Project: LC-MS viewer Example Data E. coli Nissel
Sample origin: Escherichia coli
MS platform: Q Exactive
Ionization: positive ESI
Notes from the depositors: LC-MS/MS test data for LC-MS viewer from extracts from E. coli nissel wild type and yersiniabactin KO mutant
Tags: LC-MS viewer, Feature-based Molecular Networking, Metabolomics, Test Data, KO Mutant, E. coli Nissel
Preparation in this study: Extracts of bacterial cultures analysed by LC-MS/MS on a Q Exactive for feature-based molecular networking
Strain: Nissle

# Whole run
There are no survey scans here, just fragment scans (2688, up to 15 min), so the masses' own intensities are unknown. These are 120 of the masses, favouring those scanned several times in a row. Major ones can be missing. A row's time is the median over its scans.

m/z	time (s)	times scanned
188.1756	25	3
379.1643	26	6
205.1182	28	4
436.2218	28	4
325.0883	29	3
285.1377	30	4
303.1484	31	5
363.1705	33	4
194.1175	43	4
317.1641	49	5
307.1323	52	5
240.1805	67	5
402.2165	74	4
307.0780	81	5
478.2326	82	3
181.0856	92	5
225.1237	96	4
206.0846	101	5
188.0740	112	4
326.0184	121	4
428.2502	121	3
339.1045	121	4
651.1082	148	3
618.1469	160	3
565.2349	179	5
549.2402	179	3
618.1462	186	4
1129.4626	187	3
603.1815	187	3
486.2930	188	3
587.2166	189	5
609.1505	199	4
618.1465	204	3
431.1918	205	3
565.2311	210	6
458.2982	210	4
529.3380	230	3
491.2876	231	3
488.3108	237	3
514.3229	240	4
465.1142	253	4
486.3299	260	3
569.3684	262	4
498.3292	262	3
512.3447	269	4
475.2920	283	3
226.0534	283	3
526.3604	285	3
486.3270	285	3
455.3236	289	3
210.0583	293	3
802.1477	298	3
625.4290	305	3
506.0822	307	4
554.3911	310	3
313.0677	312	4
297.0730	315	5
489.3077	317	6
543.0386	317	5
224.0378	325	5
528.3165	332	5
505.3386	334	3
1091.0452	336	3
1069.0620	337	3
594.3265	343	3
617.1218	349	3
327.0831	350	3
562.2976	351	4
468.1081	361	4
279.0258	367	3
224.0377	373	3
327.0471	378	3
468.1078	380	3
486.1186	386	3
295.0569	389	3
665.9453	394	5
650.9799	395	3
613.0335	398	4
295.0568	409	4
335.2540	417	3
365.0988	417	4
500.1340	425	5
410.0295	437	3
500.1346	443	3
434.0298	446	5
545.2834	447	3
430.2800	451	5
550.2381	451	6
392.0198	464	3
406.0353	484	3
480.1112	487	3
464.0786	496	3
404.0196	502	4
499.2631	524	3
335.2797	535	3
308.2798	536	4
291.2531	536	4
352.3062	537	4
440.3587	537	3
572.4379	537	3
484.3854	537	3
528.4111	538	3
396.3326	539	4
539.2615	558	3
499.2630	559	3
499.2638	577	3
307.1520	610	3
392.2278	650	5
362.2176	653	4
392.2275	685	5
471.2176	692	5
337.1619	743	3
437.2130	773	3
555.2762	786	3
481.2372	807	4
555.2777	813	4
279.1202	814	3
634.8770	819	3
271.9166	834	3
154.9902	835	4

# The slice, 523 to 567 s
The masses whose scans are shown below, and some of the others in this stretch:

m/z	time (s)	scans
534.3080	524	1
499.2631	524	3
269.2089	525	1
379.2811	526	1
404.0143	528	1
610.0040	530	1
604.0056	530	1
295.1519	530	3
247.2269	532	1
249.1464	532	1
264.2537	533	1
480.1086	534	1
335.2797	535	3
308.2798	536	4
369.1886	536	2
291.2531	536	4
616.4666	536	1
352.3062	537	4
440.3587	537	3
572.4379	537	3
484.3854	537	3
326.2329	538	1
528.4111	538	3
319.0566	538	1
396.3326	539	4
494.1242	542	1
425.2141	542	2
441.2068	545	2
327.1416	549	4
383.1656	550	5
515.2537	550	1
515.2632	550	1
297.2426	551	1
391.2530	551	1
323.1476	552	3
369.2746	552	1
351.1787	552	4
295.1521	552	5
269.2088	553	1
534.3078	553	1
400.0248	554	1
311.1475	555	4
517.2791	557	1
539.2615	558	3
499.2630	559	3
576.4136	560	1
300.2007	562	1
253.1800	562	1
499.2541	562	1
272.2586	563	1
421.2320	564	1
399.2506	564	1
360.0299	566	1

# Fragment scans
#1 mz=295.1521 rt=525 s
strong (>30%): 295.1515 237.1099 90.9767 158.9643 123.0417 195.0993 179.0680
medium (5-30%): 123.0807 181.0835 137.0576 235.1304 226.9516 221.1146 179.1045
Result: Fragment formulas: 237.1099 C11H18NaO4+, 123.0417 C5H8NaO2+. Ion formula probably C14H24NaO5+. Confidence 0.58.

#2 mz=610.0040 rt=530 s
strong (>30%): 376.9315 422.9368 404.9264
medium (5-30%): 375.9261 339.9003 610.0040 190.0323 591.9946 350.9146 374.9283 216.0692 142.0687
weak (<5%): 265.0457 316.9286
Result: Reads as inorganic or metal-containing ion. Confidence 0.80.

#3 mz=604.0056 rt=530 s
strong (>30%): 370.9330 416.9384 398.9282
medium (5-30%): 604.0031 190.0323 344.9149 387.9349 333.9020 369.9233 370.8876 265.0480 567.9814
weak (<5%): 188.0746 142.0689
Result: Reads as inorganic or metal-containing ion. Confidence 0.80.

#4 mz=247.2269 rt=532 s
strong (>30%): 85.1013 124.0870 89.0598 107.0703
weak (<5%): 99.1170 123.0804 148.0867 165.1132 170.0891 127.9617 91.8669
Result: Assigned product ions: 107.0703 C4H11O3+, 99.1170 C7H15+, 85.1013 C6H13+. [M+H]+ of C14H30O3; a weak lead is 2-(2-decoxyethoxy)ethanol, CCCCCCCCCCOCCOCCO or something close to it. Confidence 0.60. Likely class: Organooxygen compounds.

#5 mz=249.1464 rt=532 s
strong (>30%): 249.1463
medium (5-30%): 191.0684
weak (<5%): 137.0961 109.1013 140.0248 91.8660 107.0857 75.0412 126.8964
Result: Assigned ions: 191.0684 C9H12NaO3+, 137.0961 C9H13O+, 109.1013 C8H13+, 107.0857 C8H11+. Ion formula probably C13H22NaO3+. Confidence 0.73.
Possible structures for C13H22O3 [M+Na]+ (probability):
  CC(=O)CCC1C2(C)COC1(C)CC(O)C2 (11%)
  none of these (89%)

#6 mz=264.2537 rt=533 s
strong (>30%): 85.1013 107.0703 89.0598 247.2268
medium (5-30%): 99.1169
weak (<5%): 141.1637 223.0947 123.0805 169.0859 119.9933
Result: Comes out with scan 4, and together they fit one molecule, C14H30O3, as [M+H]+ there and [M+NH4]+ here. So this ion is probably C14H34NO3+.
Possible structures for C14H30O3 [M+NH4]+ (probability):
  2-(2-decoxyethoxy)ethanol, CCCCCCCCCCOCCOCCO (30%)
  2-[2-(8-methylnonoxy)ethoxy]ethanol, CC(C)CCCCCCCOCCOCCO (7%)
  none of these (63%)

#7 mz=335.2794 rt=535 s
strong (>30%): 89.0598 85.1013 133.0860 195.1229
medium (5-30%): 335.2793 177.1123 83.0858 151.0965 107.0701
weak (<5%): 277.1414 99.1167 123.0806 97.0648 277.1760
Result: Fragment formulas: 195.1229 C8H19O5+, 85.1013 C6H13+, 83.0858 C6H11+. Composition C18H39O5+; not identified further. Confidence 1.00. Likely class: Organooxygen compounds.

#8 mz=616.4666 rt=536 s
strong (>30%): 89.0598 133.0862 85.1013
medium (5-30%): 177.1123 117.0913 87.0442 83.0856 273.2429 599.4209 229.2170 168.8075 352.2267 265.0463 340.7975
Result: Fragment formulas: 177.1123 C8H17O4+, 133.0862 C6H13O3+, 89.0598 C4H9O2+, 85.1013 C6H13+. [M+NH4]+ of C30H62O11; a weak lead is CCCCCCCCCCOCCOCCOCCOCCOCCOCCOCCOCCOCCOCCO or something close to it. Confidence 0.60.

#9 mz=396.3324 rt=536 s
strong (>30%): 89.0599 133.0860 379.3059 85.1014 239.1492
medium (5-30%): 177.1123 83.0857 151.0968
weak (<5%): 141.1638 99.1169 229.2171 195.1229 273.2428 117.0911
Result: Mass differences fit NH3 to 379.3059. Assigned product ions: 379.3059 C20H43O6+, 133.0860 C6H13O3+, 89.0599 C4H9O2+. [M+NH4]+ of C20H42O6; a weak lead is 2-[2-[2-[2-(2-decoxyethoxy)ethoxy]ethoxy]ethoxy]ethanol, CCCCCCCCCCOCCOCCOCCOCCOCCO or something close to it. Confidence 0.51. Likely class: Organooxygen compounds.

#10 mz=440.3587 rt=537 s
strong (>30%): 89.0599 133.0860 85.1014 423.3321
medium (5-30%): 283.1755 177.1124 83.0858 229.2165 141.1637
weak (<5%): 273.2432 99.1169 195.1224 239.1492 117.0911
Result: Assigned ions: 133.0860 C6H13O3+, 89.0599 C4H9O2+. Ion C22H50NO7+, likely [M+NH4]+ of C22H46O7; structure open. Confidence 0.99. Likely class: Organooxygen compounds.
Possible structures for C22H46O7 [M+NH4]+ (probability):
  CCCCCCCCCCOCCOCCOCCOCCOCCOCCO (45%)
  CC(C)CCCCCCCOCCOCCOCCOCCOCCOCCO (6%)
  none of these (49%)

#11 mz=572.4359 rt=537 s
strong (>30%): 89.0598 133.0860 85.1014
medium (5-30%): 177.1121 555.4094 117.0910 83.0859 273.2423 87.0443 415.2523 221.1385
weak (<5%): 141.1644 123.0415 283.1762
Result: Mass differences fit NH3 to 555.4094. Fragments: 177.1121 C8H17O4+, 133.0860 C6H13O3+, 89.0598 C4H9O2+, 85.1014 C6H13+. [M+NH4]+ of C28H58O10; a weak lead is CCCCCCCCCCOCCOCCOCCOCCOCCOCCOCCOCCOCCO or something close to it. Confidence 0.51. Likely class: Organooxygen compounds.

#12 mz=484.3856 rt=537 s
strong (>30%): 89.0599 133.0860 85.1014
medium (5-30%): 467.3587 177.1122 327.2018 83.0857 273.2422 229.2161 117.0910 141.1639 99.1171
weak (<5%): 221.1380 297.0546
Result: Mass differences fit NH3 to 467.3587. Assigned ions: 133.0860 C6H13O3+, 89.0599 C4H9O2+, 85.1014 C6H13+. [M+NH4]+ of C24H50O8; a weak lead is CCCCCCCCCCOCCOCCOCCOCCOCCOCCOCCO or something close to it. Confidence 0.66. Likely class: Organooxygen compounds.

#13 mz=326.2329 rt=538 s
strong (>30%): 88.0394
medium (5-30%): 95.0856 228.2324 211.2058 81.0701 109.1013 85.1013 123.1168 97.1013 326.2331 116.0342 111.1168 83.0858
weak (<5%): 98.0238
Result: Composition C18H32NO4+; not identified further. Confidence 1.00. Likely class: Carboxylic acids and derivatives.

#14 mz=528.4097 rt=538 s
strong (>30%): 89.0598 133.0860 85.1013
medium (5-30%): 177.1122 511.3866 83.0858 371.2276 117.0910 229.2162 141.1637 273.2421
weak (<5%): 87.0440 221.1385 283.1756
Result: Fragment formulas: 177.1122 C8H17O4+, 133.0860 C6H13O3+, 89.0598 C4H9O2+, 85.1013 C6H13+. [M+NH4]+ of C26H54O9; a weak lead is CCCCCCCCCCOCCOCCOCCOCCOCCOCCOCCOCCO or something close to it. Confidence 0.69.

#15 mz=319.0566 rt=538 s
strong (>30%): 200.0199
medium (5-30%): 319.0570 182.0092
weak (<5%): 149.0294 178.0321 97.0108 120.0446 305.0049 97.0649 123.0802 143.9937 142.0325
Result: Candidate ion formulas, none certain: C14H11N2O7+, score 0.56; C15H15N2O2S2+, score 0.43. Under C14H11N2O7+: peaks explained: 200.0199 C7H6NO6+, 182.0092 C7H4NO5+. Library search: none.

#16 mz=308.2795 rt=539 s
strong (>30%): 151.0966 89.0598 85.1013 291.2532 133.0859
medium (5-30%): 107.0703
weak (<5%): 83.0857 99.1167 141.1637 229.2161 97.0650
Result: Mass differences fit NH3 to 291.2532. Assigned product ions: 151.0966 C6H15O4+, 85.1013 C6H13+. [M+NH4]+ of C16H34O4; a weak lead is 2-[2-(2-decoxyethoxy)ethoxy]ethanol, CCCCCCCCCCOCCOCCOCCO or something close to it. Confidence 0.56.

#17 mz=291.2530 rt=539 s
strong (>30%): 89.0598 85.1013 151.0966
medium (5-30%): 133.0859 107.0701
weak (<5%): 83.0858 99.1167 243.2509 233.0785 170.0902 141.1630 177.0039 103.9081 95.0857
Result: Appears at about the same time as scan 16, and the two masses fit one molecule, C16H34O4, as [M+NH4]+ there and [M+H]+ here. That would make the ion C16H35O4+.

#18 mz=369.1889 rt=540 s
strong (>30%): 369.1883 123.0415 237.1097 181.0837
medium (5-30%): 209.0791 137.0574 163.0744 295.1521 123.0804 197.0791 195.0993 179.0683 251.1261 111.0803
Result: Ion formula probably C17H30NaO7+. Another ion of the same compound would help confirm this. Confidence 0.83.

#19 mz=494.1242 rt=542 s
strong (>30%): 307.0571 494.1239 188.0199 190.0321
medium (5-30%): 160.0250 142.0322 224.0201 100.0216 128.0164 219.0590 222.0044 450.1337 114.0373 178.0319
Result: Assigned ions: 307.0571 C14H15N2O2S2+, 224.0201 C10H10NOS2+, 190.0321 C10H8NOS+, 188.0199 C7H10NOS2+, 160.0250 C6H10NS2+, 142.0322 C6H8NOS+. Ion C22H28N3O4S3+, likely [M+H]+ of C22H27N3O4S3; structure open. Confidence 0.81.
Possible structures for C22H27N3O4S3 [M+H]+ (probability):
  CC1(C(=O)O)CSC(C(C)(C)C(O)C2CSC(C3CSC(c4ccccc4C=O)=N3)N2)=N1 (in silico) (7%)
  CN1C(C(=O)C(C)(C)C2=NC(C)(C(=O)O)CS2)CSC1C1CSC(c2ccccc2O)=N1 (in silico) (3%)
  none of these (90%)

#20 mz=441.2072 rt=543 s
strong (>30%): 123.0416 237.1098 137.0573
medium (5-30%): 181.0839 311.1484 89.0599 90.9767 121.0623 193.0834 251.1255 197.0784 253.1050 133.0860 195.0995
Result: Reads as magnesium adduct ion (MgC17H34N2O8Na+). Confidence 0.56.

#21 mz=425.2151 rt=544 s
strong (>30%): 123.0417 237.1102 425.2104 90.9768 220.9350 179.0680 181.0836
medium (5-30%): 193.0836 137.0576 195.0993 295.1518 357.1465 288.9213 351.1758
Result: Formula: undetermined. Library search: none.

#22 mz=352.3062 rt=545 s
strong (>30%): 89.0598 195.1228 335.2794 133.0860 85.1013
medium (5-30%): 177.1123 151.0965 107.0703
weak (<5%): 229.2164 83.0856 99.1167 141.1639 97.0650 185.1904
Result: Fragments: 335.2794 C18H39O5+, 195.1228 C8H19O5+, 85.1013 C6H13+. Ion C18H42NO5+, likely [M+NH4]+ of C18H38O5; structure open. Confidence 0.99. Likely class: Organooxygen compounds.
Possible structures for C18H38O5 [M+NH4]+ (probability):
  2-[2-[2-(2-decoxyethoxy)ethoxy]ethoxy]ethanol, CCCCCCCCCCOCCOCCOCCOCCO (37%)
  2-[2-[2-[2-(8-methylnonoxy)ethoxy]ethoxy]ethoxy]ethanol, CC(C)CCCCCCCOCCOCCOCCOCCO (5%)
  none of these (58%)

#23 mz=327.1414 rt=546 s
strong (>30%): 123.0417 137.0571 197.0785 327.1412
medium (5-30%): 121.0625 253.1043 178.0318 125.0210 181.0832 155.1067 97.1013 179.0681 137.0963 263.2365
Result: Mass differences fit C6H10O4 to 181.0832. Assigned ions: 197.0785 C8H14NaO4+, 137.0571 C6H10NaO2+, 123.0417 C5H8NaO2+. Ion formula probably C14H24NaO7+. Confidence 0.62.

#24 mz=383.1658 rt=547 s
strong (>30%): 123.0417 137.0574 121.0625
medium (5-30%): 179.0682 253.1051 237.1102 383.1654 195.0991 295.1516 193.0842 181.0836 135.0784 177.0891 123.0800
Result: Peaks explained: 179.0682 C8H12NaO3+, 137.0574 C6H10NaO2+, 123.0417 C5H8NaO2+, 121.0625 C6H10NaO+. Ion C17H28NaO8+, likely [M+Na]+ of C17H28O8; structure open. Confidence 0.82.

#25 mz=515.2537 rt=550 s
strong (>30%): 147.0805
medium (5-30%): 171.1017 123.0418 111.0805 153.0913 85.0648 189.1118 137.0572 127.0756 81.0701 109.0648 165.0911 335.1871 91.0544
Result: Small ions: 171.1017 C9H15O3+, 127.0756 C7H11O2+, 111.0805 C7H11O+, 85.0648 C5H9O+, 81.0701 C6H9+. Formula: undetermined. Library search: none.

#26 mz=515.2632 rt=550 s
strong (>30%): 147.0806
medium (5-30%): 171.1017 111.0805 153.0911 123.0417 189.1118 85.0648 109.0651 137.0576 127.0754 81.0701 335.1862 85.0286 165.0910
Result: Small ions: 171.1017 C9H15O3+, 127.0754 C7H11O2+, 111.0805 C7H11O+, 109.0651 C7H9O+, 85.0648 C5H9O+. Candidate ion formulas, none certain: C27H40NaO8+, score 0.09. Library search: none.

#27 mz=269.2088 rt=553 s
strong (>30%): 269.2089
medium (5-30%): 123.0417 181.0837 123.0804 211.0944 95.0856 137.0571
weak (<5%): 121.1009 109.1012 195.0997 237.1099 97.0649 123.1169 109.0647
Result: Formula: undetermined. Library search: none.

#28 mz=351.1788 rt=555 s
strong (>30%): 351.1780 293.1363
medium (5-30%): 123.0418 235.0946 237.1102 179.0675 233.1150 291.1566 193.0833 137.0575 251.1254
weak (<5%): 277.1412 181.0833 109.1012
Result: Assigned product ions: 293.1363 C14H22NaO5+, 123.0418 C5H8NaO2+. Ion C17H28NaO6+, likely [M+Na]+ of C17H28O6; structure open. Confidence 0.86.

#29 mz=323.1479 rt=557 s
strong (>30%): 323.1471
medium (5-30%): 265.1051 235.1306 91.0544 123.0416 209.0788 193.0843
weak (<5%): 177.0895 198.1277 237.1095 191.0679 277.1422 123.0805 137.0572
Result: Mass differences fit CH2O2 to 277.1422, C6H10O4 to 177.0895. Assigned product ions: 265.1051 C12H18NaO5+, 235.1306 C12H20NaO3+. Ion C15H24NaO6+, likely [M+Na]+ of C15H24O6; structure open. Confidence 0.85.

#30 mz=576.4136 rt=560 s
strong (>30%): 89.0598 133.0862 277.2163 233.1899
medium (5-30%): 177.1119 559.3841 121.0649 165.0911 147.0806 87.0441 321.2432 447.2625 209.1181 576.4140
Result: Assigned product ions: 277.2163 C18H29O2+, 233.1899 C16H25O+, 133.0862 C6H13O3+, 89.0598 C4H9O2+. [M+NH4]+ of C30H54O9; best candidate, uncertain: Anapoe-X-114, CC(C)(C)CC(C)(C)c1ccc(OCCOCCOCCOCCOCCOCCOCCOCCO)cc1. Confidence 0.51.
Possible structures for C30H54O9 [M+NH4]+ (probability):
  Anapoe-X-114, CC(C)(C)CC(C)(C)c1ccc(OCCOCCOCCOCCOCCOCCOCCOCCO)cc1 (51%)
  CCCCCCCCc1ccc(OCCOCCOCCOCCOCCOCCOCCOCCO)cc1 (11%)
  none of these (38%)

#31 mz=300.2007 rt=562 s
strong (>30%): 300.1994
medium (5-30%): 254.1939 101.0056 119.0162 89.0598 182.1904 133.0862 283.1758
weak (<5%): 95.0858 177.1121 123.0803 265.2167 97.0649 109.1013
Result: Assigned ions: 254.1939 C15H28NS+, 119.0162 C4H7O2S+, 101.0056 C4H5OS+. Ion formula probably C16H30NO2S+. Confidence 0.69.

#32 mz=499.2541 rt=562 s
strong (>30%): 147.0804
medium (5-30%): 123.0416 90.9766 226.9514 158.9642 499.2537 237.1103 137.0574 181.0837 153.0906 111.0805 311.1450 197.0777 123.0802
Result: Ion formula probably C23H40NaO10+. A better scan would help confirm this. Confidence 0.71.

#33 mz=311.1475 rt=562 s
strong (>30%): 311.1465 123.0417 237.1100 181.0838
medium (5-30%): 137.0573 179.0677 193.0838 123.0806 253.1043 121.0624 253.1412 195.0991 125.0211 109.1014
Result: Ion C14H24NaO6+, likely [M+Na]+ of C14H24O6; structure open. Confidence 0.86.

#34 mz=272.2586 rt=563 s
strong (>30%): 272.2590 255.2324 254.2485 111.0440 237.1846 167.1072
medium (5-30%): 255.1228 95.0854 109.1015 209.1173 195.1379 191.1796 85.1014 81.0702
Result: Mass differences fit NH3 to 255.2324, H2O to 254.2485. Peaks explained: 255.2324 C16H31O2+, 254.2485 C16H32NO+. [M+H]+ of C16H33NO2; a weak lead is Myristoyl Ethanolamide, CCCCCCCCCCCCCC(=O)NCCO or something close to it. Confidence 0.58.
Possible structures for C16H33NO2 [M+H]+ (probability):
  Myristoyl Ethanolamide, CCCCCCCCCCCCCC(=O)NCCO (41%)
  none of these (59%)

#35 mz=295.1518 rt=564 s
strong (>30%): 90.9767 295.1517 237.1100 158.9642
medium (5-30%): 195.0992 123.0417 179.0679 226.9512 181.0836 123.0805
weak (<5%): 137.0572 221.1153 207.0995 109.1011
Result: Fragment formulas: 237.1100 C11H18NaO4+, 195.0992 C9H16NaO3+, 179.0679 C8H12NaO3+, 123.0417 C5H8NaO2+. Ion formula probably C14H24NaO5+. Confidence 0.58.

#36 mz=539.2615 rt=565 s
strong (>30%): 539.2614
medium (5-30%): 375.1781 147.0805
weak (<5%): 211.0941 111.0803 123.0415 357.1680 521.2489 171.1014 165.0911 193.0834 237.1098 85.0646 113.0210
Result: Fragment formulas: 375.1781 C19H28NaO6+, 147.0805 C10H11O+. Ion C29H40NaO8+, likely [M+Na]+ of C29H40O8; structure open. Confidence 0.84.

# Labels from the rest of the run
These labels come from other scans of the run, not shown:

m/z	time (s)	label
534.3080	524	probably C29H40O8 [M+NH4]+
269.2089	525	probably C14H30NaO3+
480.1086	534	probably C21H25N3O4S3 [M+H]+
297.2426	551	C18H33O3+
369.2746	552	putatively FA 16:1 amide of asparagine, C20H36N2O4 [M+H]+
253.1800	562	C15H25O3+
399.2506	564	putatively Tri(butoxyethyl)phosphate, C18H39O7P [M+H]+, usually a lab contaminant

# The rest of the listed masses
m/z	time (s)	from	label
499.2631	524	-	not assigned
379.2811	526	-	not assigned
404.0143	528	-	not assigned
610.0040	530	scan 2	probably an inorganic or metal-containing ion
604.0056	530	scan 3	probably an inorganic or metal-containing ion
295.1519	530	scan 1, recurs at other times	tentatively C14H24NaO5+ (perhaps background, or a peak's tail)
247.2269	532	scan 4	tentatively 2-(2-decoxyethoxy)ethanol or an isomer, C14H30O3 [M+H]+, usually a lab contaminant
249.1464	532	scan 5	tentatively C13H22NaO3+
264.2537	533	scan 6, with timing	probably [M+NH4]+ of the molecule that gives 247.2269 (tentatively 2-(2-decoxyethoxy)ethanol or an isomer), usually a lab contaminant
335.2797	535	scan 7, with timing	probably [M+H]+ of the molecule that gives 352.3062 (C18H38O5), in a PEG-type series, so probably a contaminant
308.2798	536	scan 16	tentatively 2-[2-(2-decoxyethoxy)ethoxy]ethanol or an isomer, C16H34O4 [M+NH4]+, usually a lab contaminant
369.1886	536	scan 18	tentatively C17H30NaO7+
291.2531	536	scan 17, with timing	probably [M+H]+ of the molecule that gives 308.2798 (tentatively 2-[2-(2-decoxyethoxy)ethoxy]ethanol or an isomer), usually a lab contaminant
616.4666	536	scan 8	tentatively CCCCCCCCCCOCCOCCOCCOCCOCCOCCOCCOCCOCCOCCO or an isomer, C30H62O11 [M+NH4]+, usually a lab contaminant
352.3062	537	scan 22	probably C18H38O5 [M+NH4]+, in a PEG-type series, so probably a contaminant
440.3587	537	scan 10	probably C22H46O7 [M+NH4]+, in a PEG-type series, so probably a contaminant
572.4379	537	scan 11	tentatively CCCCCCCCCCOCCOCCOCCOCCOCCOCCOCCOCCOCCO or an isomer, C28H58O10 [M+NH4]+, usually a lab contaminant
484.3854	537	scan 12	tentatively CCCCCCCCCCOCCOCCOCCOCCOCCOCCOCCO or an isomer, C24H50O8 [M+NH4]+, usually a lab contaminant
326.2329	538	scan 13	C18H32NO4+
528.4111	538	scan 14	tentatively CCCCCCCCCCOCCOCCOCCOCCOCCOCCOCCOCCO or an isomer, C26H54O9 [M+NH4]+, usually a lab contaminant
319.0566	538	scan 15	not assigned
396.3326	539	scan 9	tentatively 2-[2-[2-[2-(2-decoxyethoxy)ethoxy]ethoxy]ethoxy]ethanol or an isomer, C20H42O6 [M+NH4]+, usually a lab contaminant
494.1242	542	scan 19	probably C22H27N3O4S3 [M+H]+
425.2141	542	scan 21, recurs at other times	not assigned (perhaps background, or a peak's tail)
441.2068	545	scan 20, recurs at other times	probably a magnesium adduct ion (perhaps background, or a peak's tail)
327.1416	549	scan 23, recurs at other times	tentatively C14H24NaO7+ (perhaps background, or a peak's tail)
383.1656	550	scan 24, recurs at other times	probably C17H28O8 [M+Na]+ (perhaps background, or a peak's tail)
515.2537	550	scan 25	not assigned
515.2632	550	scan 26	not assigned
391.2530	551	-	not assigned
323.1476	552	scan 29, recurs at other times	probably C15H24O6 [M+Na]+ (perhaps background, or a peak's tail)
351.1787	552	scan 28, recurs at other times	probably C17H28O6 [M+Na]+ (perhaps background, or a peak's tail)
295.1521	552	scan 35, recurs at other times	tentatively C14H24NaO5+ (perhaps background, or a peak's tail)
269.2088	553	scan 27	not assigned
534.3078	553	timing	probably [M+NH4]+ of the molecule that gives 539.2615 (C29H40O8)
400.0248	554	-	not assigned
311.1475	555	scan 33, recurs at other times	probably C14H24O6 [M+Na]+ (perhaps background, or a peak's tail)
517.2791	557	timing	probably [M+H]+ of the molecule that gives 539.2615 (C29H40O8)
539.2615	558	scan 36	probably C29H40O8 [M+Na]+
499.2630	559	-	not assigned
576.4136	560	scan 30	tentatively Anapoe-X-114, C30H54O9 [M+NH4]+, usually a lab contaminant
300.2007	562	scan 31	tentatively C16H30NO2S+
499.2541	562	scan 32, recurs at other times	tentatively C23H40NaO10+ (perhaps background, or a peak's tail)
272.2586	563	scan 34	tentatively Myristoyl Ethanolamide or an isomer, C16H33NO2 [M+H]+
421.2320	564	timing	probably [M+Na]+ of the molecule that gives 399.2506 (putatively Tri(butoxyethyl)phosphate), usually a lab contaminant
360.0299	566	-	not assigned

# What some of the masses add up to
- At 532 s, 2 masses probably come from one molecule, tentatively 2-(2-decoxyethoxy)ethanol or an isomer (C14H30O3), usually a lab contaminant: 247.2269 [M+H]+ and 264.2537 [M+NH4]+.
- At 536 s, 2 masses probably come from one molecule, tentatively 2-[2-(2-decoxyethoxy)ethoxy]ethanol or an isomer (C16H34O4), usually a lab contaminant: 308.2798 [M+NH4]+ and 291.2531 [M+H]+.
- At 537 s, 2 masses probably come from one molecule, C18H38O5, in a PEG-type series, so probably a contaminant: 352.3062 [M+NH4]+ and 335.2797 [M+H]+.
- At 558 s, 3 masses probably come from one molecule, C29H40O8: 539.2615 [M+Na]+, 517.2791 [M+H]+ and 534.3078 [M+NH4]+.
- At 564 s, 2 masses probably come from one molecule, putatively Tri(butoxyethyl)phosphate (C18H39O7P), usually a lab contaminant: 399.2506 [M+H]+ and 421.2320 [M+Na]+.